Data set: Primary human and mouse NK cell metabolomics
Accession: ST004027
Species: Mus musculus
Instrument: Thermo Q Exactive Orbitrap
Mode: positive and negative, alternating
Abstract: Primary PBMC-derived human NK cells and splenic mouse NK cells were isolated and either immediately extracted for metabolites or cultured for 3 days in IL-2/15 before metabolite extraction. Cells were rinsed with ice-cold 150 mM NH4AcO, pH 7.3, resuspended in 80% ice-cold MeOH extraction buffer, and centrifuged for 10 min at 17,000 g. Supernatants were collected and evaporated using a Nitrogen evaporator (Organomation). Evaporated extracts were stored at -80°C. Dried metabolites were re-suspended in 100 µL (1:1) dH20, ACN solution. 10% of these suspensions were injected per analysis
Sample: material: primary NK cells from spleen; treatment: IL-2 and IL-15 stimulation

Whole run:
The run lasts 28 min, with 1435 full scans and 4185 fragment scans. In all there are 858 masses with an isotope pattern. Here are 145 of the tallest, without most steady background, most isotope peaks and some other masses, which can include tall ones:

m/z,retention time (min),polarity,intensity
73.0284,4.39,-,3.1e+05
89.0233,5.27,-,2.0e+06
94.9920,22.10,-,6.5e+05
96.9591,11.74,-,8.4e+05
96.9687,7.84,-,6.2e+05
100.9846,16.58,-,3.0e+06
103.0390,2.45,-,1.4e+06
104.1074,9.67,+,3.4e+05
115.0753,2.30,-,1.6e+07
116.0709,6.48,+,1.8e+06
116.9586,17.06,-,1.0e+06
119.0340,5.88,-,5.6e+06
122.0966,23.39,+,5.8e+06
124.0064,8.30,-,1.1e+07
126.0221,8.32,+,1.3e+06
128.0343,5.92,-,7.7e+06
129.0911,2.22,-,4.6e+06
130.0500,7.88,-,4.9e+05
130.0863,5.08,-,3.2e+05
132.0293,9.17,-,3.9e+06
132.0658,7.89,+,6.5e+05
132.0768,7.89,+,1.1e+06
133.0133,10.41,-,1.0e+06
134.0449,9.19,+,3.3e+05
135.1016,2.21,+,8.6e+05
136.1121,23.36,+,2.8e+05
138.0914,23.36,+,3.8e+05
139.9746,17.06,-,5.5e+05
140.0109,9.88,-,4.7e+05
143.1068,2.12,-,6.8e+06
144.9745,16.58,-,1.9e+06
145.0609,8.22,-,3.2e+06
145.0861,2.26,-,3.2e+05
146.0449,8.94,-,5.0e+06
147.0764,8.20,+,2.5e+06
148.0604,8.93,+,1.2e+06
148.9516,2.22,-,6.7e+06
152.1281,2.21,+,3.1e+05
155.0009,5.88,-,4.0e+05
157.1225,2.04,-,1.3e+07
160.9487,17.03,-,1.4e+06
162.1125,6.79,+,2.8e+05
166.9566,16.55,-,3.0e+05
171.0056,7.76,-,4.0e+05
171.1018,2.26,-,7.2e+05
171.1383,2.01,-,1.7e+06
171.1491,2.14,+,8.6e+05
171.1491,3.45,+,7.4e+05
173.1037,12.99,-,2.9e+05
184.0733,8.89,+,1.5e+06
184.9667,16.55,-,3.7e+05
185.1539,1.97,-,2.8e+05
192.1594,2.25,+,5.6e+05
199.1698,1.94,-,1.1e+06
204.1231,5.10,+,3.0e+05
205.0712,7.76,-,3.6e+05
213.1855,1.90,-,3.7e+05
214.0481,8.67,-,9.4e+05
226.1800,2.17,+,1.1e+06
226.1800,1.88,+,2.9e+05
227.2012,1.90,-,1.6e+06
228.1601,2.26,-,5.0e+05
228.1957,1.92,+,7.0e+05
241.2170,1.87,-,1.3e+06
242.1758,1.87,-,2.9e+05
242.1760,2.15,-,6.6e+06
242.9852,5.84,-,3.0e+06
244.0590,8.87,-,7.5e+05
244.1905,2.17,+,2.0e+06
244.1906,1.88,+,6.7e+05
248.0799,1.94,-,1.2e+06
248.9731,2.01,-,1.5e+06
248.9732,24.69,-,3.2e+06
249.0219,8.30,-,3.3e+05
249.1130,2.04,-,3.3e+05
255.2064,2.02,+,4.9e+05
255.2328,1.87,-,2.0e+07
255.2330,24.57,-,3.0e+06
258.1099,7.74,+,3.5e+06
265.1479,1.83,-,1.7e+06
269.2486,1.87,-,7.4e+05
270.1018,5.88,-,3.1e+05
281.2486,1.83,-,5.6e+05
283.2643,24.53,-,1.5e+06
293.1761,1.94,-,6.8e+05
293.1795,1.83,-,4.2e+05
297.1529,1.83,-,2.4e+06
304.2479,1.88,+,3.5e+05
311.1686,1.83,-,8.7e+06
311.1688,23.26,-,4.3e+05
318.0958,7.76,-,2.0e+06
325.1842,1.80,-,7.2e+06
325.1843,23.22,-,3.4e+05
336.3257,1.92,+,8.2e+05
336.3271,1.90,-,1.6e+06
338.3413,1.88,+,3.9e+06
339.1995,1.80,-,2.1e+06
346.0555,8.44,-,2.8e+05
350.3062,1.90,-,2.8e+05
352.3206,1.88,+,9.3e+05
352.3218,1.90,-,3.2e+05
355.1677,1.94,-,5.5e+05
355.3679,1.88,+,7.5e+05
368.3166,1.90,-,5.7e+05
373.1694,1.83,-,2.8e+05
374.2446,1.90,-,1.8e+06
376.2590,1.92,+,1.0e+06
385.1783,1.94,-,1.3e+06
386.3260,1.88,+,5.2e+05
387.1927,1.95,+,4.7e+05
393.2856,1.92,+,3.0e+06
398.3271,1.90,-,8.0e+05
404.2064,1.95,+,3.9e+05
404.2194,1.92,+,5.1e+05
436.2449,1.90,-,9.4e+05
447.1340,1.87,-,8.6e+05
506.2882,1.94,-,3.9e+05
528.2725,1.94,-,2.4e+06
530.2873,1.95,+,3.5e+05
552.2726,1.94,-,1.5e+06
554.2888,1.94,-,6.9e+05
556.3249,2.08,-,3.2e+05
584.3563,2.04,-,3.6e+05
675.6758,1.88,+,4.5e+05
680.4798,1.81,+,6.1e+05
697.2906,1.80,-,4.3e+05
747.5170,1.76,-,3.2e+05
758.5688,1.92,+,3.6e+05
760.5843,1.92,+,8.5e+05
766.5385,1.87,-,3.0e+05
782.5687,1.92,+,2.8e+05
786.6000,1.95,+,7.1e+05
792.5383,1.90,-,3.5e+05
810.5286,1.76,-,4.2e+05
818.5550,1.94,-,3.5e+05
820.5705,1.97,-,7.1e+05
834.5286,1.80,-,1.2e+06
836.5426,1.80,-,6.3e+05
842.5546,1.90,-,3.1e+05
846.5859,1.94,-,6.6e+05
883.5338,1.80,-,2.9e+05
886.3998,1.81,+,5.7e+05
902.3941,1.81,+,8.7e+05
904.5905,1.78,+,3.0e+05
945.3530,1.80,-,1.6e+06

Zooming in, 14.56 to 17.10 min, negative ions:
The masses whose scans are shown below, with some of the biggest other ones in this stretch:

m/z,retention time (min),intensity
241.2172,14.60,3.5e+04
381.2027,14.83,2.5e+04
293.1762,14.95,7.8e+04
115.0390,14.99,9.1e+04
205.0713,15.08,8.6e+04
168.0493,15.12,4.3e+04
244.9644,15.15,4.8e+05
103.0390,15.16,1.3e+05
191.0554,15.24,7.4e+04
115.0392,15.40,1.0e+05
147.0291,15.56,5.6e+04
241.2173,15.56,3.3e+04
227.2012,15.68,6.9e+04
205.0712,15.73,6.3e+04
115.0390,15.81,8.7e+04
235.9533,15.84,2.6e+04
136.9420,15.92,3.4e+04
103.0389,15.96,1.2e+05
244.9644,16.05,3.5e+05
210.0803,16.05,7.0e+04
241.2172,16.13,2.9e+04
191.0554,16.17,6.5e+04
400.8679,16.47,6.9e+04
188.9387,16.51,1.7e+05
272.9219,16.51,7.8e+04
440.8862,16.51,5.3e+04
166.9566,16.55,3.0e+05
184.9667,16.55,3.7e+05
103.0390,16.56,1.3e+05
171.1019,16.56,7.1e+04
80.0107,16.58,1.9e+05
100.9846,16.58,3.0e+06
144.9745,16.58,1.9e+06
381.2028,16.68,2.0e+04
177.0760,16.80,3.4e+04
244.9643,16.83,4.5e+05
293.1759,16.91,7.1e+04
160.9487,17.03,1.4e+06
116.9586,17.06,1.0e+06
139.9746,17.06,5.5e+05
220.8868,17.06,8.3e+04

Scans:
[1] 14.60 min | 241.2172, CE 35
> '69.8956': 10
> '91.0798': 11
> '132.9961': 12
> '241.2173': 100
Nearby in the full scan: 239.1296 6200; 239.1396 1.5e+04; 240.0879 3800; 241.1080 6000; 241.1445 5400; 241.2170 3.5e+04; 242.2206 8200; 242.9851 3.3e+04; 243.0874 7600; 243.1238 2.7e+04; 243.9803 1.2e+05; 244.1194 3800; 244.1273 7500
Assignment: Best ion formula, uncertain: C15H29O2-.

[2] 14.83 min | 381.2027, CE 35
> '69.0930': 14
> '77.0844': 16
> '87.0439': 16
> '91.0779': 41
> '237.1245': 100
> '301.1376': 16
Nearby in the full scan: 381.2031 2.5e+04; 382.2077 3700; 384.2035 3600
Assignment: Fragments with one fitting formula: 91.0779 C4H11O2-, 87.0439 C4H7O2-.

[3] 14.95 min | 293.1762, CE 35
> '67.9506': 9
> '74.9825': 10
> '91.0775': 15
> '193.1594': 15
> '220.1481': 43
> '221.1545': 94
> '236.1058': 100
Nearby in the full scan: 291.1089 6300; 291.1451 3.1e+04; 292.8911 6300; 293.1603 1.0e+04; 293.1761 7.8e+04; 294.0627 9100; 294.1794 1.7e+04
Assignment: Likely formula C17H26O4 ([M-H]-, ion C17H25O4-).
Possible structures for C17H26O4 [M-H]- (probability):
  CC(C)(C)C1=CC(O)(CCC(=O)O)C=C(C(C)(C)C)C1=O (18%)
  CCOC(=O)C1=CC(O)(C(C)(C)C)C(=O)C(C(C)(C)C)=C1 (4%)
  (3,5-ditert-butyl-4-hydroxyphenyl) 3-hydroxypropanoate, CC(C)(C)c1cc(OC(=O)CCO)cc(C(C)(C)C)c1O (4%)
  other (74%)
Fragment ions:
  221.1545 C14H21O2- (loss of C3H4O2)
  193.1594 C13H21O-
  91.0775 C4H11O2-

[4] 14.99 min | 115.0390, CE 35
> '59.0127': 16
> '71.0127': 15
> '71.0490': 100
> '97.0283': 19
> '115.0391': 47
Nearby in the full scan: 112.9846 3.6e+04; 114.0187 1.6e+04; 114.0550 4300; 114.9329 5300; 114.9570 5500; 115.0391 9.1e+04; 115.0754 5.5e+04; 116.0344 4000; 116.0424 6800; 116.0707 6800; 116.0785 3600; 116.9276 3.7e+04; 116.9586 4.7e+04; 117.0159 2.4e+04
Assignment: Likely formula C5H8O3 ([M-H]-, ion C5H7O3-).
Possible structures for C5H8O3 [M-H]- (probability):
  5-oxopentanoate, O=CCCCC(=O)O (18%)
  Levulinic acid, CC(=O)CCC(=O)O (7%)
  4-hydroxypent-2-enoic acid, CC(O)C=CC(=O)O (6%)
  2-Methylacetoacetic acid, CC(=O)C(C)C(=O)O (4%)
  5-hydroxypent-4-enoic acid, O=C(O)CCC=CO (in silico) (3%)
  other (62%)
Fragment ions:
  115.0391 C5H7O3- (precursor)
  97.0283 C5H5O2- (loss of H2O)
  71.0490 C4H7O- (loss of CO2)
  71.0127 C3H3O2- (loss of C2H4O)
  59.0127 C2H3O2- (loss of C3H4O)

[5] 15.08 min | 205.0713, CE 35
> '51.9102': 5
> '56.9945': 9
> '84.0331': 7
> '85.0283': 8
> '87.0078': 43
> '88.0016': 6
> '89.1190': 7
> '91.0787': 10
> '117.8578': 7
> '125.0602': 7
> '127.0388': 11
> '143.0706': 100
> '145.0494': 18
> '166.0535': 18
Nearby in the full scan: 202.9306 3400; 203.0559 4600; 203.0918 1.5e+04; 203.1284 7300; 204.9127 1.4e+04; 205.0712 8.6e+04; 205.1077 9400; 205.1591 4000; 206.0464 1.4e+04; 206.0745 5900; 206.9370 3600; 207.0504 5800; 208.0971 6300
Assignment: The ion is C8H13O6-.
Fragment ions:
  145.0494 C6H9O4- (loss of C2H4O2)
  143.0706 C7H11O3- (loss of CH2O3)
  127.0388 C6H7O3- (loss of C2H6O3)
  125.0602 C7H9O2- (loss of CH4O4)
  91.0787 C4H11O2-
  87.0078 C3H3O3-
  85.0283 C4H5O2-

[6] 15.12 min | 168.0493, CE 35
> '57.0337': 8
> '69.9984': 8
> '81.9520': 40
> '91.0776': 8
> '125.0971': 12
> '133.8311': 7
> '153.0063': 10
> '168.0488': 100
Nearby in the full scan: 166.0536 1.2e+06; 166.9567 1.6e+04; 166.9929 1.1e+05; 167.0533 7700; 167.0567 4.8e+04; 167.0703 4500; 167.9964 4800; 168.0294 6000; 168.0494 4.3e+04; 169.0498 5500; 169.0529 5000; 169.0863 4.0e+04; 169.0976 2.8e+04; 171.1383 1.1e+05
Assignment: Fragments with one fitting formula: 91.0776 C4H11O2-, 57.0337 C3H5O-.

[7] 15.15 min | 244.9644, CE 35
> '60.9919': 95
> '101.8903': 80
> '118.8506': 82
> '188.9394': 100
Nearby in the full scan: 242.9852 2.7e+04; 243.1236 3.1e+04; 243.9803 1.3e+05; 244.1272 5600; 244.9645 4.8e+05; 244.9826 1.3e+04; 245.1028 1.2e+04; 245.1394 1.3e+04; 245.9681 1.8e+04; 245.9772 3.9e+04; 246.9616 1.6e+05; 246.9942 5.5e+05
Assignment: Likely inorganic or metal-containing ion.

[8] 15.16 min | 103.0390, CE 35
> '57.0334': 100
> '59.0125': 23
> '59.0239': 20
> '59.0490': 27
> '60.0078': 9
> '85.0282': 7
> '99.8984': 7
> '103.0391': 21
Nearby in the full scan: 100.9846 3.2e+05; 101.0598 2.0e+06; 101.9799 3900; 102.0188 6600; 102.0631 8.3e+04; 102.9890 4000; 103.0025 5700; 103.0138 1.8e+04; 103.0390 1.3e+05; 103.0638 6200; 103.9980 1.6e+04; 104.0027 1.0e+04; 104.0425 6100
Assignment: Level 4: C4H7O3-.
Fragment ions:
  103.0391 C4H7O3- (precursor)
  85.0282 C4H5O2- (loss of H2O)
  59.0490 C3H7O- (loss of CO2)
  59.0125 C2H3O2- (loss of C2H4O)
  57.0334 C3H5O- (loss of CH2O2)

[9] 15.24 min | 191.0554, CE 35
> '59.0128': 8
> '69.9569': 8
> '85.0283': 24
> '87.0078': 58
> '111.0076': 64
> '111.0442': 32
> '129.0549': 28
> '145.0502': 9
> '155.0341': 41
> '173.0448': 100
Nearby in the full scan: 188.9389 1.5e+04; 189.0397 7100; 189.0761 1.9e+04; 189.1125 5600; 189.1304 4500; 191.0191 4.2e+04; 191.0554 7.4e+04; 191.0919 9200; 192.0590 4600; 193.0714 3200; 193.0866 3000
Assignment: Best ion formula, uncertain: C7H11O6-.
Fragment ions:
  173.0448 C7H9O5- (loss of H2O)
  155.0341 C7H7O4- (loss of 2 H2O)
  145.0502 C6H9O4- (loss of CH2O2)
  129.0549 C6H9O3- (loss of CH2O3)
  111.0442 C6H7O2- (loss of CH4O4)
  111.0076 C5H3O3-
  87.0078 C3H3O3-
  85.0283 C4H5O2-
  59.0128 C2H3O2-

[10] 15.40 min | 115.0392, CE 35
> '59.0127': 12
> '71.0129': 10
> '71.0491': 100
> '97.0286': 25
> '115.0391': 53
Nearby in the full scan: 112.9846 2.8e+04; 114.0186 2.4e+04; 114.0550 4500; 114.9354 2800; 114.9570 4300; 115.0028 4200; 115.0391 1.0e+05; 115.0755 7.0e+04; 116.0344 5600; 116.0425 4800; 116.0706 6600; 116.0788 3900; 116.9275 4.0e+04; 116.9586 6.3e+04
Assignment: Likely formula C5H8O3 ([M-H]-, ion C5H7O3-).
Possible structures for C5H8O3 [M-H]- (probability):
  5-oxopentanoate, O=CCCCC(=O)O (18%)
  Levulinic acid, CC(=O)CCC(=O)O (7%)
  4-hydroxypent-2-enoic acid, CC(O)C=CC(=O)O (6%)
  2-Methylacetoacetic acid, CC(=O)C(C)C(=O)O (4%)
  5-hydroxypent-4-enoic acid, O=C(O)CCC=CO (in silico) (3%)
  other (62%)
Fragment ions:
  115.0391 C5H7O3- (precursor)
  97.0286 C5H5O2- (loss of H2O)
  71.0491 C4H7O- (loss of CO2)
  71.0129 C3H3O2- (loss of C2H4O)
  59.0127 C2H3O2- (loss of C3H4O)

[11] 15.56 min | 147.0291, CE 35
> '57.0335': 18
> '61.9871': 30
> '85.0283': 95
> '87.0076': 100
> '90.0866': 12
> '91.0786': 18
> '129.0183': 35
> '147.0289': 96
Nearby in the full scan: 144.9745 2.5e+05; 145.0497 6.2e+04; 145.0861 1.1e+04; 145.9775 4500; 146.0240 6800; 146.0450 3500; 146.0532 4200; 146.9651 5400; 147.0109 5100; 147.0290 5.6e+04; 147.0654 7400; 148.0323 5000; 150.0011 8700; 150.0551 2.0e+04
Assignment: The ion is C5H7O5-.
Fragment ions:
  147.0289 C5H7O5- (precursor)
  129.0183 C5H5O4- (loss of H2O)
  87.0076 C3H3O3- (loss of C2H4O2)
  85.0283 C4H5O2- (loss of CH2O3)
  57.0335 C3H5O- (loss of C2H2O4)

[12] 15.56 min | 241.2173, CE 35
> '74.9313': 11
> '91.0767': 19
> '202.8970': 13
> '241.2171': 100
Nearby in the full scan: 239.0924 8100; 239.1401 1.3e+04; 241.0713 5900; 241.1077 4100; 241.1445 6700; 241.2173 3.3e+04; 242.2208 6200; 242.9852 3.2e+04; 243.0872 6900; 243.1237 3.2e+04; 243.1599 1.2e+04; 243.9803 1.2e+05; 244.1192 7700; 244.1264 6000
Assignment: Best ion formula, uncertain: C15H29O2-.

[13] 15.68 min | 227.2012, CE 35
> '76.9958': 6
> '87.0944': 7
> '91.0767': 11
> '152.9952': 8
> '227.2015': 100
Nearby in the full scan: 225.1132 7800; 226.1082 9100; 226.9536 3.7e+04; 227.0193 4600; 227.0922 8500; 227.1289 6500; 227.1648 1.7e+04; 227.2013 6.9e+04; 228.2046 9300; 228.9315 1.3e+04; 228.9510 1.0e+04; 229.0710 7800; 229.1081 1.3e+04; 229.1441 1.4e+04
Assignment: Best ion formula, uncertain: C14H27O2-. The spectrum may be mixed.

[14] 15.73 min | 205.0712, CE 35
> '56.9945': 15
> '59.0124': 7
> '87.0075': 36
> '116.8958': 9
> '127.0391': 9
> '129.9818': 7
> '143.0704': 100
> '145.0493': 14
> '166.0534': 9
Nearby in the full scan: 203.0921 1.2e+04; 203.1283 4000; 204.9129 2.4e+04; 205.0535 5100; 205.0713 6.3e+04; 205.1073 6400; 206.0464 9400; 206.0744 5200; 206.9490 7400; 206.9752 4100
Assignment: The ion is C8H13O6-.
Fragment ions:
  143.0704 C7H11O3- (loss of CH2O3)
  127.0391 C6H7O3- (loss of C2H6O3)
  87.0075 C3H3O3-
  59.0124 C2H3O2-

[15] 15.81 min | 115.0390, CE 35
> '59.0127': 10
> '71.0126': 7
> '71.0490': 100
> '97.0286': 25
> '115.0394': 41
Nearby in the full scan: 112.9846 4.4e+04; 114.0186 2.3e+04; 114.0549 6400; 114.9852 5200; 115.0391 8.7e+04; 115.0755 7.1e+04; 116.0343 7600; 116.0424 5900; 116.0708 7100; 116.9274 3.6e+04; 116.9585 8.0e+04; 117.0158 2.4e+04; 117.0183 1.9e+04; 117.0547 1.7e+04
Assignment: Likely formula C5H8O3 ([M-H]-, ion C5H7O3-).
Possible structures for C5H8O3 [M-H]- (probability):
  5-oxopentanoate, O=CCCCC(=O)O (18%)
  Levulinic acid, CC(=O)CCC(=O)O (7%)
  4-hydroxypent-2-enoic acid, CC(O)C=CC(=O)O (6%)
  2-Methylacetoacetic acid, CC(=O)C(C)C(=O)O (4%)
  5-hydroxypent-4-enoic acid, O=C(O)CCC=CO (in silico) (3%)
  other (62%)
Fragment ions:
  115.0394 C5H7O3- (precursor)
  97.0286 C5H5O2- (loss of H2O)
  71.0490 C4H7O- (loss of CO2)
  71.0126 C3H3O2- (loss of C2H4O)
  59.0127 C2H3O2- (loss of C3H4O)

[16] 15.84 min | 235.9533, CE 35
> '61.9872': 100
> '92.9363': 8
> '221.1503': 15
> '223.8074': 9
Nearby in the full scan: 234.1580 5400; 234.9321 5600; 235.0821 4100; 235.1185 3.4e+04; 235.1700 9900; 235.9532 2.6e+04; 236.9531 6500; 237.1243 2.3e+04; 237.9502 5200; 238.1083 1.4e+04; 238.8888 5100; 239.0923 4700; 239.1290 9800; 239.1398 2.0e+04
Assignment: Likely inorganic or metal-containing ion.

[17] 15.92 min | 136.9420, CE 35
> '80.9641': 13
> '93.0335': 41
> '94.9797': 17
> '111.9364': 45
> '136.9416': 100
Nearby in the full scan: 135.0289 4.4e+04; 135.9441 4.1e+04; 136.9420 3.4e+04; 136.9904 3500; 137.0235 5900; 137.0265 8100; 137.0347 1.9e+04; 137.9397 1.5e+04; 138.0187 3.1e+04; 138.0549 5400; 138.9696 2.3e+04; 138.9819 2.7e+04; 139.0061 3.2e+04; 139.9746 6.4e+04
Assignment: Likely inorganic or metal-containing ion. The spectrum may be mixed.

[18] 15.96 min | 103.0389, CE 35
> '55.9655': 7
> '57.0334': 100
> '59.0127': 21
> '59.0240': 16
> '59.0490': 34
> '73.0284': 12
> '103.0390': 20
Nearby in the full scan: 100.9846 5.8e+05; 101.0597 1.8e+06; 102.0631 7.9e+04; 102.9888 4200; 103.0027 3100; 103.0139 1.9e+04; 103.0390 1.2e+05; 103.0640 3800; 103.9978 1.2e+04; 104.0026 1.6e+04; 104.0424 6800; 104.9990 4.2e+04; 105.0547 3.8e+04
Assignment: Tentative formulas, best first: C4H7O3- 0.81. Assuming C4H7O3-: assigned ions: 73.0284 C3H5O2-, 59.0490 C3H7O-, 59.0127 C2H3O2-, 57.0334 C3H5O-. Neutral losses: CH2O to 73.0284, CO2 to 59.0490, CH2O2 to 57.0334.

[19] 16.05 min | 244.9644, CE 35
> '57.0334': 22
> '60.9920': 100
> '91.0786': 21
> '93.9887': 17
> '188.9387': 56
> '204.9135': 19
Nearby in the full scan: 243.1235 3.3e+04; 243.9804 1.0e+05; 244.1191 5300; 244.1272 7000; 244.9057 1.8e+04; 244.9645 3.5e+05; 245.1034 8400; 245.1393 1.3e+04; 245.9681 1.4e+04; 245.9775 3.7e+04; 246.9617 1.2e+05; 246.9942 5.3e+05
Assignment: Likely inorganic or metal-containing ion.

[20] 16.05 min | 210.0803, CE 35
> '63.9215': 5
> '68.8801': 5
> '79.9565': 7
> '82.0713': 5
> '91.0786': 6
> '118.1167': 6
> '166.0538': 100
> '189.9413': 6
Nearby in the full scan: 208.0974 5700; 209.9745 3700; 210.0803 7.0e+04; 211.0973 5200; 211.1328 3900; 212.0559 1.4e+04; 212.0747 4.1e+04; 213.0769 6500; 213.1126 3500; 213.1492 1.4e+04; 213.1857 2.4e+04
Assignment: Tentative formulas, best first: C7H16NO4S- 0.41. Fragments with one fitting formula: 91.0786 C4H11O2-.

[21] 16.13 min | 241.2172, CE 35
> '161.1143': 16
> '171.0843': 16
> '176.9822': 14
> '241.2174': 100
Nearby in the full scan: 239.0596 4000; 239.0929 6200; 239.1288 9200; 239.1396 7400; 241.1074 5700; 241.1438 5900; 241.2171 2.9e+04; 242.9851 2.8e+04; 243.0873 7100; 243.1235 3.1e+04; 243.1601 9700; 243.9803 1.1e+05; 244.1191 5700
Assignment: Best ion formula, uncertain: C15H29O2-.

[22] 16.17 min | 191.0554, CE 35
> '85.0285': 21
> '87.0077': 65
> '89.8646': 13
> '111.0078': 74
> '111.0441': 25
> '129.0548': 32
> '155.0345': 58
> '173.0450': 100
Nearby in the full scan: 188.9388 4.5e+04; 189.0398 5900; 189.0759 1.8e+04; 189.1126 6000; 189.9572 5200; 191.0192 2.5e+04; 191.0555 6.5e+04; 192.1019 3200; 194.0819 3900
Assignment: Best ion formula, uncertain: C7H11O6-.
Fragment ions:
  173.0450 C7H9O5- (loss of H2O)
  155.0345 C7H7O4- (loss of 2 H2O)
  129.0548 C6H9O3- (loss of CH2O3)
  111.0441 C6H7O2- (loss of CH4O4)
  111.0078 C5H3O3-
  87.0077 C3H3O3-
  85.0285 C4H5O2-

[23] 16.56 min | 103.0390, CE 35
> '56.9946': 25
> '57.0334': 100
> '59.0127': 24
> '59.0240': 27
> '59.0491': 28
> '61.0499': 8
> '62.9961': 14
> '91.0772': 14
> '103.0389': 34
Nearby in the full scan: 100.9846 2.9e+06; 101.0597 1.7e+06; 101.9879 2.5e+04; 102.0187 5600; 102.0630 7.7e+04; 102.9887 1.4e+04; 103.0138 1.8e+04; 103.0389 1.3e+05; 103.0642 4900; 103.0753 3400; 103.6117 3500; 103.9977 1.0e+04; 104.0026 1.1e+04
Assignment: Tentative formulas, best first: C4H7O3- 0.72. Assuming C4H7O3-: fragment formulas: 59.0491 C3H7O-, 59.0127 C2H3O2-, 57.0334 C3H5O-. Neutral losses: CO2 to 59.0491, CH2O2 to 57.0334.

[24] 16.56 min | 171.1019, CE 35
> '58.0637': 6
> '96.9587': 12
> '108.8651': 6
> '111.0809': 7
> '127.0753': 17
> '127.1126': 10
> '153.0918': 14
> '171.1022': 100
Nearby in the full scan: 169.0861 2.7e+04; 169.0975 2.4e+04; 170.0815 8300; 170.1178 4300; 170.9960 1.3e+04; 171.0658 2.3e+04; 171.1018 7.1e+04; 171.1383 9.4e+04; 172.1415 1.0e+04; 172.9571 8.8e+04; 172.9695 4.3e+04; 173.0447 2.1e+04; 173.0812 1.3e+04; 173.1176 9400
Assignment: Best ion formula, uncertain: C9H15O3-. The spectrum may be mixed.
Fragment ions:
  171.1022 C9H15O3- (precursor)
  153.0918 C9H13O2- (loss of H2O)
  127.1126 C8H15O- (loss of CO2)
  127.0753 C7H11O2- (loss of C2H4O)
  111.0809 C7H11O- (loss of C2H4O2)

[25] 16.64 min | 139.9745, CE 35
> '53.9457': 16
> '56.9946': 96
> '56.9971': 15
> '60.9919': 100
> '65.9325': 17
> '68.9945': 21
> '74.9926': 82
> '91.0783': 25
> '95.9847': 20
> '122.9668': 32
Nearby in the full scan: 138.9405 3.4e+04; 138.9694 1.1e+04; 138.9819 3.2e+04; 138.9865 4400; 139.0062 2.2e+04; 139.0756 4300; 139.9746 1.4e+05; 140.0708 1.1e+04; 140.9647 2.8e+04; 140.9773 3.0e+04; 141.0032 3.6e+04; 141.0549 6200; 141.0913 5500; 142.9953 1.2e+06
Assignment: Neutral losses: CO2 to 95.9847. Fragments with one fitting formula: 56.9971 C2HO2-.

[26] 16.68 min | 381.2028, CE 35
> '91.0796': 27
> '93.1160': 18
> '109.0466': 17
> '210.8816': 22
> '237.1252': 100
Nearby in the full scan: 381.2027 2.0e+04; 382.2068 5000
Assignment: Best ion formula, uncertain: C19H29N2O6-.
Fragment ions:
  237.1252 C12H17N2O3-

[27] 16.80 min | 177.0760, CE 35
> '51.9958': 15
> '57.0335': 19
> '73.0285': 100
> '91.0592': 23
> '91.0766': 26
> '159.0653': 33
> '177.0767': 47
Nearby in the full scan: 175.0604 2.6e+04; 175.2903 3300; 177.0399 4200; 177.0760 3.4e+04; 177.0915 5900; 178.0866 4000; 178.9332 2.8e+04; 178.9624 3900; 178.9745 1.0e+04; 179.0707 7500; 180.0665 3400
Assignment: The ion is best explained as C7H13O5-.
Fragment ions:
  177.0767 C7H13O5- (precursor)
  159.0653 C7H11O4- (loss of H2O)
  91.0766 C4H11O2- (loss of C3H2O3)
  73.0285 C3H5O2-
  57.0335 C3H5O-

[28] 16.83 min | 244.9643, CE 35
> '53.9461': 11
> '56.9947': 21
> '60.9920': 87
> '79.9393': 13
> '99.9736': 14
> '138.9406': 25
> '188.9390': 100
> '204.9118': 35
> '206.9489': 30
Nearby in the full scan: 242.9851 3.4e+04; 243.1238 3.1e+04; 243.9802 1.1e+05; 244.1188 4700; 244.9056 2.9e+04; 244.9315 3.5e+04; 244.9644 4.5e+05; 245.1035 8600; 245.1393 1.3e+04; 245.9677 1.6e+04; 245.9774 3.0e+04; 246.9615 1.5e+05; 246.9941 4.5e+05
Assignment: Likely inorganic or metal-containing ion.

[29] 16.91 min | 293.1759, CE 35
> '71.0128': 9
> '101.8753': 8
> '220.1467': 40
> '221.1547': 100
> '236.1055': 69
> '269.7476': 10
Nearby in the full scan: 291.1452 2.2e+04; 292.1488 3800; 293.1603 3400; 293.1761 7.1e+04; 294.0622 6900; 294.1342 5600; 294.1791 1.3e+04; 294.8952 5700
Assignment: Likely formula C17H26O4 ([M-H]-, ion C17H25O4-).
Possible structures for C17H26O4 [M-H]- (probability):
  CC(C)(C)C1=CC(O)(CCC(=O)O)C=C(C(C)(C)C)C1=O (18%)
  CCOC(=O)C1=CC(O)(C(C)(C)C)C(=O)C(C(C)(C)C)=C1 (4%)
  (3,5-ditert-butyl-4-hydroxyphenyl) 3-hydroxypropanoate, CC(C)(C)c1cc(OC(=O)CCO)cc(C(C)(C)C)c1O (4%)
  other (74%)
Fragment ions:
  221.1547 C14H21O2- (loss of C3H4O2)
  71.0128 C3H3O2-

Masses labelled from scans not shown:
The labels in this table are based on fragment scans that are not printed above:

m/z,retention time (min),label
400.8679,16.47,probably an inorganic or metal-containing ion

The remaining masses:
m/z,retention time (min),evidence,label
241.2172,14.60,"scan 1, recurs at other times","tentatively C15H29O2- (perhaps background, or a peak's tail)"
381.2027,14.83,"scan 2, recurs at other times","unknown (perhaps background, or a peak's tail)"
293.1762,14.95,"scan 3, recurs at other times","probably C17H26O4 [M-H]- (perhaps background, or a peak's tail)"
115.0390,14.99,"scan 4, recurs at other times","probably C5H8O3 [M-H]- (perhaps background, or a peak's tail)"
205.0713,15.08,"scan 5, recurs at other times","C8H13O6- (perhaps background, or a peak's tail)"
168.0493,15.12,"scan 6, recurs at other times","unknown (perhaps background, or a peak's tail)"
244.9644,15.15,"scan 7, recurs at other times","probably an inorganic or metal-containing ion (perhaps background, or a peak's tail)"
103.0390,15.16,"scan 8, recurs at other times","C4H7O3- (perhaps background, or a peak's tail)"
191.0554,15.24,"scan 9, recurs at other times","tentatively C7H11O6- (perhaps background, or a peak's tail)"
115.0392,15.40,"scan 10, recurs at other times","probably C5H8O3 [M-H]- (perhaps background, or a peak's tail)"
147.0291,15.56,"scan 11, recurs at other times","C5H7O5- (perhaps background, or a peak's tail)"
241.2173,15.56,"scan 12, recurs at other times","tentatively C15H29O2- (perhaps background, or a peak's tail)"
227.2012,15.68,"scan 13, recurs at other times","tentatively C14H27O2- (the spectrum may be mixed) (perhaps background, or a peak's tail)"
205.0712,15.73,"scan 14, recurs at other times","C8H13O6- (perhaps background, or a peak's tail)"
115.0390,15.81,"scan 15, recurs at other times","probably C5H8O3 [M-H]- (perhaps background, or a peak's tail)"
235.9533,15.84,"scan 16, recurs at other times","probably an inorganic or metal-containing ion (perhaps background, or a peak's tail)"
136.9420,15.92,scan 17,probably an inorganic or metal-containing ion
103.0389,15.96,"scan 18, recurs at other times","unknown (perhaps background, or a peak's tail)"
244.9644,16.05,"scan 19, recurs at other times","probably an inorganic or metal-containing ion (perhaps background, or a peak's tail)"
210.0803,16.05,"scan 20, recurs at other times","unknown (perhaps background, or a peak's tail)"
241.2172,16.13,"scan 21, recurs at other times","tentatively C15H29O2- (perhaps background, or a peak's tail)"
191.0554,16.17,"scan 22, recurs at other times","tentatively C7H11O6- (perhaps background, or a peak's tail)"
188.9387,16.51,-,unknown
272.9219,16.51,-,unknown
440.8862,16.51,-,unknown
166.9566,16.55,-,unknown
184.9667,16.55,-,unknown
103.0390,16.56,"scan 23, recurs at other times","unknown (perhaps background, or a peak's tail)"
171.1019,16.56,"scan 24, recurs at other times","tentatively C9H15O3- (the spectrum may be mixed) (perhaps background, or a peak's tail)"
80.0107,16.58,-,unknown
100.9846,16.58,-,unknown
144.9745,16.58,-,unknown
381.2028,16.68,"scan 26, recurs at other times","tentatively C19H29N2O6- (perhaps background, or a peak's tail)"
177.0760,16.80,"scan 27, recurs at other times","C7H13O5- (perhaps background, or a peak's tail)"
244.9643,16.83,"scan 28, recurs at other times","probably an inorganic or metal-containing ion (perhaps background, or a peak's tail)"
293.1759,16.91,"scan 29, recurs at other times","probably C17H26O4 [M-H]- (perhaps background, or a peak's tail)"
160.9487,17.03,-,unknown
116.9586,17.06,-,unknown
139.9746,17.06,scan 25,unknown
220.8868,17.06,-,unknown